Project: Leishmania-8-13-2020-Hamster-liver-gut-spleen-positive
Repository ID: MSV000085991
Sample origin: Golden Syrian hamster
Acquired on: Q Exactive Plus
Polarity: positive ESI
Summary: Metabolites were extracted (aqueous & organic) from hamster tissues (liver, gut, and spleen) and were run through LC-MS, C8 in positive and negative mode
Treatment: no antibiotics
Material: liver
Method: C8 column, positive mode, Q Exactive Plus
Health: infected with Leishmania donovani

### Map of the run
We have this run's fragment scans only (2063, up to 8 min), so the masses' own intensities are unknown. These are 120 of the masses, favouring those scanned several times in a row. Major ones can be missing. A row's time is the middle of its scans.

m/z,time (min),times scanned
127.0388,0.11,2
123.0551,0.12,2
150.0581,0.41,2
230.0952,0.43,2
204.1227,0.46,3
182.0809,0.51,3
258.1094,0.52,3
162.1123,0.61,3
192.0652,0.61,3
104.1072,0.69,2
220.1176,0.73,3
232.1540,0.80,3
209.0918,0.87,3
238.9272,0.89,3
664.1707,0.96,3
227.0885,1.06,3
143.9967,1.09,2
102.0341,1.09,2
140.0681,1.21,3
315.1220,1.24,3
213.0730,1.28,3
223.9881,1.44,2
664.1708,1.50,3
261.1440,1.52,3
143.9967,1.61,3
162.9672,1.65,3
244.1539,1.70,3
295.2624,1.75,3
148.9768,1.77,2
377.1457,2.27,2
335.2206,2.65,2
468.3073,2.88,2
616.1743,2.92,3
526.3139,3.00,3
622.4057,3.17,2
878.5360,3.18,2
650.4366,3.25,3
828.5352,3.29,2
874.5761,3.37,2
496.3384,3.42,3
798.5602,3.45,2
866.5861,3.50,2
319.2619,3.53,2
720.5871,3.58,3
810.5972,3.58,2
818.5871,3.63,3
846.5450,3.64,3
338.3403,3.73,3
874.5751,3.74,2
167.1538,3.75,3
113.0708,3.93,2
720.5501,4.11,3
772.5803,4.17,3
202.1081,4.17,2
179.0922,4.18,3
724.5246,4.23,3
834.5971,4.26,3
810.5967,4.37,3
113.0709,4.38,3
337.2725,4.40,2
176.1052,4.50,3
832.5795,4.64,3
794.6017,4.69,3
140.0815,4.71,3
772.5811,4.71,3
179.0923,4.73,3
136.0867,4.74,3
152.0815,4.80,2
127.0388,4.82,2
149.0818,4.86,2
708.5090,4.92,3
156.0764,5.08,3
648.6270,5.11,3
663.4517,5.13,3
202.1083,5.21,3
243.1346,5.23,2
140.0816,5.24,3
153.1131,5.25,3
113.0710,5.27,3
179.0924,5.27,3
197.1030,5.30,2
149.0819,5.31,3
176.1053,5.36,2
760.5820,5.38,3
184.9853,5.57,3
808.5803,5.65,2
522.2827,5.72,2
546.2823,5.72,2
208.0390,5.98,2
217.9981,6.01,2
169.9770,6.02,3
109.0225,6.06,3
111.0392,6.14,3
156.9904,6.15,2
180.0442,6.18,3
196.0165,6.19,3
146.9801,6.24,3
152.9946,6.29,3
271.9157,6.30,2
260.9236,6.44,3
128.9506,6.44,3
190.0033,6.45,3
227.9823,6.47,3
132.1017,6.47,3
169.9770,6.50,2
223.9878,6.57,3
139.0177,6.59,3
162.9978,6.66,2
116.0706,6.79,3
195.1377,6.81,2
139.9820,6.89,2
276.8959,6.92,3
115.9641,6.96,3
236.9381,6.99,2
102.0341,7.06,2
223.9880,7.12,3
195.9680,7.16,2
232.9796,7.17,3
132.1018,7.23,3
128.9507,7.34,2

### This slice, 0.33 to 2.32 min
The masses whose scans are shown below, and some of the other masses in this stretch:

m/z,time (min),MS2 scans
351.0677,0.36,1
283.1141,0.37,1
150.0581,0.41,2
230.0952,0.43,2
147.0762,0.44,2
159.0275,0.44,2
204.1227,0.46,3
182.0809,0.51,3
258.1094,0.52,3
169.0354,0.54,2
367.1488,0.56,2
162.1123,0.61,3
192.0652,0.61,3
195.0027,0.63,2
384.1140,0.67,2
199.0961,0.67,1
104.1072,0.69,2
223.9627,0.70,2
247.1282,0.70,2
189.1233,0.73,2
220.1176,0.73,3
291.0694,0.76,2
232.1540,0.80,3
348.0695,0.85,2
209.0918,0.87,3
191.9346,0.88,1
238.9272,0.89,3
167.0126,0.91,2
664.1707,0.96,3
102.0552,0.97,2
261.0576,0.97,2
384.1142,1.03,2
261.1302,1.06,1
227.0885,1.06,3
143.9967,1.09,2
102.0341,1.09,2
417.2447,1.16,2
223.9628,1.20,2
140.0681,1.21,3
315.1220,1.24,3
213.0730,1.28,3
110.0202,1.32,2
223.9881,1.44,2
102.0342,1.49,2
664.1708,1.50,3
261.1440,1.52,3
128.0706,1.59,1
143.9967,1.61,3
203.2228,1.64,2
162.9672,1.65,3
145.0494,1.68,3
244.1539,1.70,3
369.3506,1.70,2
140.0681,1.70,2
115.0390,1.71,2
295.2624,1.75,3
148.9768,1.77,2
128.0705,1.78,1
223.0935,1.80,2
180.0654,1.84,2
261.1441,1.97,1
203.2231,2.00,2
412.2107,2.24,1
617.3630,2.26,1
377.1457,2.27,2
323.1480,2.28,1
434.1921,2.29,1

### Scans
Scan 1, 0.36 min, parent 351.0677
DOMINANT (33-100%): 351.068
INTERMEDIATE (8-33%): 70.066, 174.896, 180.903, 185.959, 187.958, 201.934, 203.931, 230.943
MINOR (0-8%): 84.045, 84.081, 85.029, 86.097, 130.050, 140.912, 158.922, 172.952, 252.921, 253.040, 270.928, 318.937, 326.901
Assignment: Likely inorganic or metal-containing ion. Estimated probability 0.65.

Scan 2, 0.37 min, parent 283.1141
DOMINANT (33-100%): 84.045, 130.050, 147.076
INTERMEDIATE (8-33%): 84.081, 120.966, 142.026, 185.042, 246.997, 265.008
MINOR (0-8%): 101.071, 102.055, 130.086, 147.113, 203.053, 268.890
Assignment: Ranked ion formulas (unconfirmed): C10H15N6O4+, score 0.20. Low-mass fragments fit 147.113 C6H15N2O2+, 147.076 C5H11N2O3+, 130.050 C5H8NO3+, 101.071 C4H9N2O+, 84.045 C4H6NO+.

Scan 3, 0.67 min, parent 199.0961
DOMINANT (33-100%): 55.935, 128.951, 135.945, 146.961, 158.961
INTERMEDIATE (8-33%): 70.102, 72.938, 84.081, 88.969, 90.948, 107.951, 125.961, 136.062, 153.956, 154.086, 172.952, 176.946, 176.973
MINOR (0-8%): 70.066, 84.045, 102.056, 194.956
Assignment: Best ion formula, uncertain: C10H15O4+. The call may need more than this one scan. Some main peaks are unassigned, so the spectrum may be mixed.

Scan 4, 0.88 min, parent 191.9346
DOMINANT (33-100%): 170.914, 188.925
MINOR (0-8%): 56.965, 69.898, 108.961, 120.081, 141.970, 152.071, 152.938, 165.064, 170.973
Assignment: Likely inorganic or metal-containing ion. Estimated probability 0.80.

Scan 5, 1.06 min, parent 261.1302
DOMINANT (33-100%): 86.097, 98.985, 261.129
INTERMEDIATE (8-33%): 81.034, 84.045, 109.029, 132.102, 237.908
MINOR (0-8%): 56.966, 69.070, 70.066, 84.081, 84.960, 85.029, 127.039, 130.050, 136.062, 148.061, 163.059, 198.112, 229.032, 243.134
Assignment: Low-mass fragments fit 81.034 C5H5O+, 69.070 C5H9+.

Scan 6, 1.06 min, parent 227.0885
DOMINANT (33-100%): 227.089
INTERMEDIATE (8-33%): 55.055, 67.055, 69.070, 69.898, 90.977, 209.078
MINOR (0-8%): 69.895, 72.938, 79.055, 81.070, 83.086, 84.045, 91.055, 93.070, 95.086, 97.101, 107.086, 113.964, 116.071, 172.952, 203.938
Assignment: Low-mass fragments fit 97.101 C7H13+, 95.086 C7H11+, 91.055 C7H7+, 83.086 C6H11+, 81.070 C6H9+, 69.070 C5H9+, 67.055 C5H7+, 55.055 C4H7+.

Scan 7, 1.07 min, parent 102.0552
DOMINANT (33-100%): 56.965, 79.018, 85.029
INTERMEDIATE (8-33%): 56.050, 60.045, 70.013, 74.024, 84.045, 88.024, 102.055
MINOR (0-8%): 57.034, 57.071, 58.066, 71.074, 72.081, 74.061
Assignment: Best ion formula, uncertain: C4H8NO2+. Some main peaks are unassigned, so the spectrum may be mixed.

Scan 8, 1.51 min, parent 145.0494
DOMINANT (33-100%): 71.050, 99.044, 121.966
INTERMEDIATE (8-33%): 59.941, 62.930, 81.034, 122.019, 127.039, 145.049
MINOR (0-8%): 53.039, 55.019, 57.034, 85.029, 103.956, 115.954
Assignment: Composition C6H9O4+; not identified further. Estimated probability 0.99.
Peak formulas, by exact mass: m/z 53.039 C4H5+ (loss of C2H4O4) | m/z 55.019 C3H3O+ (loss of C3H6O3) | m/z 57.034 C3H5O+ (loss of C3H4O3) | m/z 71.050 C4H7O+ (loss of C2H2O3) | m/z 81.034 C5H5O+ (loss of CH2O2 + H2O) | m/z 85.029 C4H5O2+ (loss of C2H4O2) | m/z 99.044 C5H7O2+ (loss of CH2O2) | m/z 127.039 C6H7O3+ (loss of H2O) | m/z 145.049 C6H9O4+ (precursor)

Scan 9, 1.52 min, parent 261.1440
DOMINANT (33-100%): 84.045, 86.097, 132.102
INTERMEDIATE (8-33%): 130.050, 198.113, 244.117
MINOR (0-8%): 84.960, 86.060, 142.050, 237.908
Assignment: [M+H]+ of gamma-Glutamylleucine (C11H20N2O5); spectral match. CC(C)CC(NC(=O)CCC(N)C(=O)O)C(=O)O Regioisomers cannot be ruled out by MS2.
Peak formulas, by exact mass: m/z 84.045 C4H6NO+ | m/z 86.060 C4H8NO+ | m/z 86.097 C5H12N+ | m/z 130.050 C5H8NO3+ | m/z 132.102 C6H14NO2+ | m/z 142.050 C6H8NO3+ | m/z 198.113 C10H16NO3+ (loss of CH5NO2) | m/z 244.117 C11H18NO5+ (loss of NH3)

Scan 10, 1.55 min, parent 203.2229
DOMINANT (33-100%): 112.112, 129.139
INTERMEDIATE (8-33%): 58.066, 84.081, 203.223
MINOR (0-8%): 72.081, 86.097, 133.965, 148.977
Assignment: Spermine, C10H26N4, [M+H]+, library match (level 2). SMILES NCCCNCCCCNCCCN Stereochemistry is not determined.
Peak formulas, by exact mass: m/z 58.066 C3H8N+ | m/z 72.081 C4H10N+ | m/z 84.081 C5H10N+ | m/z 129.139 C7H17N2+ (piece *CCCCNCCCN) | m/z 203.223 C10H27N4+ (precursor)

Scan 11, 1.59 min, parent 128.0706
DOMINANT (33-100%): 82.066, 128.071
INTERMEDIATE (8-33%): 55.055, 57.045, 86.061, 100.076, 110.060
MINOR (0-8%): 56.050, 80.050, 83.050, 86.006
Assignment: Composition C6H10NO2+; not identified further. Estimated probability 1.00.
Peak formulas, by exact mass: m/z 55.055 C4H7+ (loss of C2H3NO2) | m/z 82.066 C5H8N+ (loss of CH2O2) | m/z 86.061 C4H8NO+ (loss of C2H2O) | m/z 100.076 C5H10NO+ (loss of CO) | m/z 110.060 C6H8NO+ (loss of H2O) | m/z 128.071 C6H10NO2+ (precursor)

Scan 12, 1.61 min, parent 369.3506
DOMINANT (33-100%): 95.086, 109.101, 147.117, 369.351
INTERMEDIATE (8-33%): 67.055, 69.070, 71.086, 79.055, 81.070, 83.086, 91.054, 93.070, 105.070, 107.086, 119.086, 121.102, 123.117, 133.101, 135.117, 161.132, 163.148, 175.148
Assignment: Precursor ion composition C27H45+; no structure assigned.
Peak formulas, by exact mass: m/z 67.055 C5H7+ | m/z 69.070 C5H9+ | m/z 71.086 C5H11+ | m/z 79.055 C6H7+ | m/z 81.070 C6H9+ | m/z 83.086 C6H11+ | m/z 91.054 C7H7+ | m/z 93.070 C7H9+ | m/z 95.086 C7H11+ | m/z 105.070 C8H9+ | m/z 107.086 C8H11+ | m/z 109.101 C8H13+ | m/z 119.086 C9H11+ | m/z 121.102 C9H13+ | m/z 123.117 C9H15+ | m/z 133.101 C10H13+ | m/z 135.117 C10H15+ | m/z 147.117 C11H15+ | m/z 161.132 C12H17+ | m/z 163.148 C12H19+ | m/z 175.148 C13H19+ | m/z 369.351 C27H45+ (precursor)

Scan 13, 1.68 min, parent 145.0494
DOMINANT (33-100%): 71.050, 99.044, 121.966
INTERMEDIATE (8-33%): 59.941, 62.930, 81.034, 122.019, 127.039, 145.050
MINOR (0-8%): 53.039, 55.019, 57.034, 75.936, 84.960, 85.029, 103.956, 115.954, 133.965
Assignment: Composition C6H9O4+; not identified further. Estimated probability 0.99.
Peak formulas, by exact mass: m/z 53.039 C4H5+ (loss of C2H4O4) | m/z 55.019 C3H3O+ (loss of C3H6O3) | m/z 57.034 C3H5O+ (loss of C3H4O3) | m/z 71.050 C4H7O+ (loss of C2H2O3) | m/z 81.034 C5H5O+ (loss of CH2O2 + H2O) | m/z 85.029 C4H5O2+ (loss of C2H4O2) | m/z 99.044 C5H7O2+ (loss of CH2O2) | m/z 127.039 C6H7O3+ (loss of H2O) | m/z 145.050 C6H9O4+ (precursor)

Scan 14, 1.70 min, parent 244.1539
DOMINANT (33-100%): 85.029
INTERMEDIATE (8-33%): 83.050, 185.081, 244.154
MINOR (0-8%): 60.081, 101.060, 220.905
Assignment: [M]+ of CAR 5:1, C12H22NO4; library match, given at the level the spectrum supports. The chain is known only by its carbons and double bonds.
Peak formulas, by exact mass: m/z 60.081 C3H10N+ | m/z 83.050 C5H7O+ | m/z 85.029 C4H5O2+ | m/z 101.060 C5H9O2+ | m/z 185.081 C9H13O4+ (loss of C3H9N) | m/z 244.154 C12H22NO4+ (precursor)

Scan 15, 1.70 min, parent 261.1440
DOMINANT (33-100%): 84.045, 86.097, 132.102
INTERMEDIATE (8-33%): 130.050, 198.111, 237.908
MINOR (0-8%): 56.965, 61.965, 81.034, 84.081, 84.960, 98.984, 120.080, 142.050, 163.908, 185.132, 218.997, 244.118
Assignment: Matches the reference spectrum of gamma-Glutamylleucine. Formula C11H20N2O5, ion [M+H]+, structure CC(C)CC(NC(=O)CCC(N)C(=O)O)C(=O)O. A positional isomer or stereoisomer could give the same spectrum.
Peak formulas, by exact mass: m/z 84.045 C4H6NO+ | m/z 86.097 C5H12N+ | m/z 130.050 C5H8NO3+ | m/z 132.102 C6H14NO2+ | m/z 142.050 C6H8NO3+ | m/z 244.118 C11H18NO5+ (loss of NH3)

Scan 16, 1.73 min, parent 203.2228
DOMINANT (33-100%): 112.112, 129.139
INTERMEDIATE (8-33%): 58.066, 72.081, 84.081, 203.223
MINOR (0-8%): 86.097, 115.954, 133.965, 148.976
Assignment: Putatively Spermine (C10H26N4, [M+H]+): NCCCNCCCCNCCCN Regioisomers cannot be ruled out by MS2.
Peak formulas, by exact mass: m/z 58.066 C3H8N+ | m/z 72.081 C4H10N+ | m/z 84.081 C5H10N+ | m/z 129.139 C7H17N2+ (piece *CCCCNCCCN) | m/z 203.223 C10H27N4+ (precursor)

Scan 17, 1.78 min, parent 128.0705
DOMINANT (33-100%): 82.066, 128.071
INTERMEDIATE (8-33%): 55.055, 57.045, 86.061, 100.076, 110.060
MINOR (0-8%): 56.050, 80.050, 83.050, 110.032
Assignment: Composition C6H10NO2+; not identified further. Estimated probability 1.00.
Peak formulas, by exact mass: m/z 55.055 C4H7+ (loss of C2H3NO2) | m/z 56.050 C3H6N+ (loss of C3H4O2) | m/z 80.050 C5H6N+ (loss of CH4O2) | m/z 82.066 C5H8N+ (loss of CH2O2) | m/z 86.061 C4H8NO+ (loss of C2H2O) | m/z 100.076 C5H10NO+ (loss of CO) | m/z 110.060 C6H8NO+ (loss of H2O) | m/z 128.071 C6H10NO2+ (precursor)

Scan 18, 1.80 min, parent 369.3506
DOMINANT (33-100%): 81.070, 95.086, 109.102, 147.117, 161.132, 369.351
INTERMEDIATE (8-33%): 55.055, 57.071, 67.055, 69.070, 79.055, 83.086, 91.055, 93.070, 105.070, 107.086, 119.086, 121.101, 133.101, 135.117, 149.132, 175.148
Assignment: The ion is best explained as C27H45+.
Peak formulas, by exact mass: m/z 55.055 C4H7+ | m/z 57.071 C4H9+ | m/z 67.055 C5H7+ | m/z 69.070 C5H9+ | m/z 79.055 C6H7+ | m/z 81.070 C6H9+ | m/z 83.086 C6H11+ | m/z 91.055 C7H7+ | m/z 93.070 C7H9+ | m/z 95.086 C7H11+ | m/z 105.070 C8H9+ | m/z 107.086 C8H11+ | m/z 109.102 C8H13+ | m/z 119.086 C9H11+ | m/z 121.101 C9H13+ | m/z 133.101 C10H13+ | m/z 135.117 C10H15+ | m/z 147.117 C11H15+ | m/z 161.132 C12H17+ | m/z 175.148 C13H19+ | m/z 369.351 C27H45+ (precursor)

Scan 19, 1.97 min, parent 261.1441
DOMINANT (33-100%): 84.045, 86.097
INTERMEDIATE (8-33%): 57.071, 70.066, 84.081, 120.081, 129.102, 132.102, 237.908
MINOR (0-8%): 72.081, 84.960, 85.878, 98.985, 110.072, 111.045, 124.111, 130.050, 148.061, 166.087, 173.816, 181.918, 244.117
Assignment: Likely formula C11H20N2O5 ([M+H]+, ion C11H21N2O5+). Estimated probability 0.98.
Peak formulas, by exact mass: m/z 57.071 C4H9+ | m/z 70.066 C4H8N+ | m/z 72.081 C4H10N+ | m/z 84.045 C4H6NO+ | m/z 84.081 C5H10N+ | m/z 86.097 C5H12N+ | m/z 111.045 C6H7O2+ | m/z 120.081 C8H10N+ | m/z 129.102 C6H13N2O+ | m/z 130.050 C5H8NO3+ | m/z 132.102 C6H14NO2+ | m/z 148.061 C5H10NO4+ | m/z 166.087 C9H12NO2+
Ranked candidates for C11H20N2O5 [M+H]+: gamma-Glutamylleucine, CC(C)CC(NC(=O)CCC(N)C(=O)O)C(=O)O (13%) | gamma-Glu-Ile, CCC(C)C(NC(=O)CCC(N)C(=O)O)C(=O)O (10%) | Leu-Glu, CC(C)CC(N)C(=O)NC(CCC(=O)O)C(=O)O (6%) | 2-[[(4S)-4-amino-4-carboxybutanoyl]amino]hexanoic acid, CCCCC(NC(=O)CCC(N)C(=O)O)C(=O)O (5%) | Glu-Leu, CC(C)CC(NC(=O)C(N)CCC(=O)O)C(=O)O (3%) | other (63%)

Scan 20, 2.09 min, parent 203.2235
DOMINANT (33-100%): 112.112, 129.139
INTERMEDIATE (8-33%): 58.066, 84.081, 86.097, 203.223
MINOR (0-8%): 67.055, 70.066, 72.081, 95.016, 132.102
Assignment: Level 2: Spermine | C10H26N4 | [M+H]+ | C(CCNCCCN)CNCCCN.
Peak formulas, by exact mass: m/z 58.066 C3H8N+ | m/z 70.066 C4H8N+ | m/z 72.081 C4H10N+ | m/z 84.081 C5H10N+ | m/z 129.139 C7H17N2+ (piece *CCCCNCCCN) | m/z 203.223 C10H27N4+ (precursor)

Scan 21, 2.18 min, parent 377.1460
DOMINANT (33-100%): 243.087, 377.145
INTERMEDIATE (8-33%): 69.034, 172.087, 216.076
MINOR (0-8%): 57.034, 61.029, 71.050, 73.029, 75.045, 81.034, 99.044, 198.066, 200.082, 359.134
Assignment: Level 2: Riboflavin | C17H20N4O6 | [M+H]+ | OCC(O)C(O)C(O)Cn1c2nc(=O)[nH]c(=O)c-2nc2cc(C)c(C)cc21.
Peak formulas, by exact mass: m/z 57.034 C3H5O+ | m/z 61.029 C2H5O2+ | m/z 69.034 C4H5O+ | m/z 71.050 C4H7O+ | m/z 73.029 C3H5O2+ | m/z 75.045 C3H7O2+ | m/z 81.034 C5H5O+ | m/z 99.044 C5H7O2+ | m/z 172.087 C10H10N3+ | m/z 198.066 C11H8N3O+ | m/z 200.082 C11H10N3O+ | m/z 216.076 C11H10N3O2+ | m/z 359.134 C17H19N4O5+ (loss of H2O) | m/z 377.145 C17H21N4O6+ (precursor)

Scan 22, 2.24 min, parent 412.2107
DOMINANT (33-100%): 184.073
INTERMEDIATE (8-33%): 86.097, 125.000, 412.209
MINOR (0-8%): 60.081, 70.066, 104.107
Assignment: Tentatively the lipid LPC 9:1;O (C17H34NO8P, [M+H]+). Estimated probability 0.74.
Peak formulas, by exact mass: m/z 60.081 C3H10N+ | m/z 86.097 C5H12N+ | m/z 104.107 C5H14NO+ | m/z 125.000 C2H6O4P+ | m/z 184.073 C5H15NO4P+ | m/z 412.209 C17H35NO8P+ (precursor)

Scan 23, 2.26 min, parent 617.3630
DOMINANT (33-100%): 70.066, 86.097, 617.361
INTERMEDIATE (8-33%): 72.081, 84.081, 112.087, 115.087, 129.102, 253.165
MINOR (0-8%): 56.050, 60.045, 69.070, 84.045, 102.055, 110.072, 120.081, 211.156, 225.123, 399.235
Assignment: Likely formula C26H48N8O9 ([M+H]+, ion C26H49N8O9+). Estimated probability 0.76.
Peak formulas, by exact mass: m/z 60.045 C2H6NO+ | m/z 69.070 C5H9+ | m/z 70.066 C4H8N+ | m/z 72.081 C4H10N+ | m/z 84.045 C4H6NO+ | m/z 84.081 C5H10N+ | m/z 86.097 C5H12N+ | m/z 102.055 C4H8NO2+ | m/z 110.072 C5H8N3+ | m/z 112.087 C5H10N3+ | m/z 115.087 C5H11N2O+ | m/z 120.081 C8H10N+ | m/z 129.102 C6H13N2O+ | m/z 211.156 C10H19N4O+ | m/z 225.123 C11H17N2O3+ | m/z 617.361 C26H49N8O9+ (precursor)

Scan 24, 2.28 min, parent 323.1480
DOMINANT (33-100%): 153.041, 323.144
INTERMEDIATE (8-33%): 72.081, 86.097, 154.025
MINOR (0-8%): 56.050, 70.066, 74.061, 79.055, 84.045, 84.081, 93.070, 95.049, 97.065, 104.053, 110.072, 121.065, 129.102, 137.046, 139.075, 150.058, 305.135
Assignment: Low-mass fragments fit 110.072 C5H8N3+, 97.065 C6H9O+, 95.049 C6H7O+, 93.070 C7H9+, 86.097 C5H12N+, 84.081 C5H10N+, 84.045 C4H6NO+, 79.055 C6H7+, 74.061 C3H8NO+, 72.081 C4H10N+, 70.066 C4H8N+, 56.050 C3H6N+.

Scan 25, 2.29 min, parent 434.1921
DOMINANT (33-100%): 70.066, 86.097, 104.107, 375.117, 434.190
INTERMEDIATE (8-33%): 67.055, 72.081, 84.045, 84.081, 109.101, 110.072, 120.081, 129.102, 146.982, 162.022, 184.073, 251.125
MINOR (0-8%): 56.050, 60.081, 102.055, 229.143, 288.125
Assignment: Elutes with scan 22, and the two masses fit one molecule, C17H34NO8P, as [M+H]+ there and [M+Na]+ here. Tentatively the lipid LPC 9:1;O (C17H34NO8P, [M+Na]+). Estimated probability 0.91.
Peak formulas, by exact mass: m/z 56.050 C3H6N+ | m/z 60.081 C3H10N+ | m/z 67.055 C5H7+ | m/z 70.066 C4H8N+ | m/z 72.081 C4H10N+ | m/z 84.045 C4H6NO+ | m/z 84.081 C5H10N+ | m/z 86.097 C5H12N+ | m/z 102.055 C4H8NO2+ | m/z 104.107 C5H14NO+ | m/z 109.101 C8H13+ | m/z 120.081 C8H10N+ | m/z 146.982 C2H5NaO4P+ | m/z 229.143 C10H22NaO4+ | m/z 251.125 C12H20NaO4+ | m/z 375.117 C14H25NaO8P+ (loss of C3H9N) | m/z 434.190 C17H34NNaO8P+ (precursor)

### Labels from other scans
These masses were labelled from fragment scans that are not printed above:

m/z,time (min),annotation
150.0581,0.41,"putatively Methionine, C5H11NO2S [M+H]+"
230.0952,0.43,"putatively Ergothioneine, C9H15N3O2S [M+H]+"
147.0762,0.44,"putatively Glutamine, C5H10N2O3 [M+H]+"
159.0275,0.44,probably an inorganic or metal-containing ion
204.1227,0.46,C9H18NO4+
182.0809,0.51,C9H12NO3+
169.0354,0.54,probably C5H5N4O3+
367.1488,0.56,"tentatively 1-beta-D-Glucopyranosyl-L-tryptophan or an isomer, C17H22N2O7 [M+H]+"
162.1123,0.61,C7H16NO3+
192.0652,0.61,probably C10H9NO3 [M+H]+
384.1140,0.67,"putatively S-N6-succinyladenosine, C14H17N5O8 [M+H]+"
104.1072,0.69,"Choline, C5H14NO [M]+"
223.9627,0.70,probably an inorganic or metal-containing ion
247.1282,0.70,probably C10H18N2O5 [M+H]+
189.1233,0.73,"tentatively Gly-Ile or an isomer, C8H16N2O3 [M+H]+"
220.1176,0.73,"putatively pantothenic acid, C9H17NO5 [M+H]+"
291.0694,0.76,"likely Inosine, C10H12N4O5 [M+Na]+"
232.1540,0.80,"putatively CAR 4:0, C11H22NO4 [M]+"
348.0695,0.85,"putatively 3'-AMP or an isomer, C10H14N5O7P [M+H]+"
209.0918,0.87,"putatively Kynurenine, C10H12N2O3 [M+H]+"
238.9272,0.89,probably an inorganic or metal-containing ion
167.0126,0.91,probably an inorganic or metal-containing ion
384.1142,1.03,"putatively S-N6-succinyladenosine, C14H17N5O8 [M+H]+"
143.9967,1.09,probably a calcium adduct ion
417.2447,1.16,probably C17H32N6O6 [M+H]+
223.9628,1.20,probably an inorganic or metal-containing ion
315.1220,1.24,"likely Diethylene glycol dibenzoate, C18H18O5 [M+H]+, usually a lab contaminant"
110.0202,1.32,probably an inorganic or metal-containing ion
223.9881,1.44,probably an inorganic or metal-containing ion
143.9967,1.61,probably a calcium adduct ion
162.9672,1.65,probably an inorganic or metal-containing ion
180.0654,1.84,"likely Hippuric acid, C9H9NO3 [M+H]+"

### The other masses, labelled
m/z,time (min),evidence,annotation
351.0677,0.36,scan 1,probably an inorganic or metal-containing ion
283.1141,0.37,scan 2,unassigned
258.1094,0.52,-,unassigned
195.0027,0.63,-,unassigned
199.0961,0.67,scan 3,tentatively C10H15O4+ (the spectrum may be mixed)
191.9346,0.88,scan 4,probably an inorganic or metal-containing ion
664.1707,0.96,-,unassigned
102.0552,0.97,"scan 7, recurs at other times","tentatively C4H8NO2+ (the spectrum may be mixed) (perhaps background, or a peak's tail)"
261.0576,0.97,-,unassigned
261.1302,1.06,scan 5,unassigned
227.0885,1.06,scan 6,unassigned
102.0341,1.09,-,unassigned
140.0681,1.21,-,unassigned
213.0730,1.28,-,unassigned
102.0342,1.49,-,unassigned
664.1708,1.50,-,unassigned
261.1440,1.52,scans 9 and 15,"putatively gamma-Glutamylleucine or an isomer, C11H20N2O5 [M+H]+"
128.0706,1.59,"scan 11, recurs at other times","C6H10NO2+ (perhaps background, or a peak's tail)"
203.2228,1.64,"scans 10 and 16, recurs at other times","putatively Spermine, C10H26N4 [M+H]+ (perhaps background, or a peak's tail)"
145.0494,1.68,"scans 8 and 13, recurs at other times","C6H9O4+ (perhaps background, or a peak's tail)"
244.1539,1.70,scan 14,"putatively CAR 5:1, C12H22NO4 [M]+"
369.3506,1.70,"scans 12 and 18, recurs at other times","C27H45+ (perhaps background, or a peak's tail)"
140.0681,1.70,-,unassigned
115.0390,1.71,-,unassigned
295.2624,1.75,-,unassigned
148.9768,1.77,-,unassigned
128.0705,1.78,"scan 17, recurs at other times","C6H10NO2+ (perhaps background, or a peak's tail)"
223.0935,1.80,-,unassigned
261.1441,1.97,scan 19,probably C11H20N2O5 [M+H]+
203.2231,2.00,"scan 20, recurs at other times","putatively Spermine, C10H26N4 [M+H]+ (perhaps background, or a peak's tail)"
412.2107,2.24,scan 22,"tentatively LPC 9:1;O, C17H34NO8P [M+H]+"
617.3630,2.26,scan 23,probably C26H48N8O9 [M+H]+
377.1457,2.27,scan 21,"putatively Riboflavin, C17H20N4O6 [M+H]+"
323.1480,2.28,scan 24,unassigned
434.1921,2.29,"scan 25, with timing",probably [M+Na]+ of the molecule that gives 412.2107 (tentatively LPC 9:1;O)

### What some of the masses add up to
- At 2.24 min, 2 masses probably come from one molecule, tentatively LPC 9:1;O (C17H34NO8P): 412.2107 [M+H]+ and 434.1921 [M+Na]+.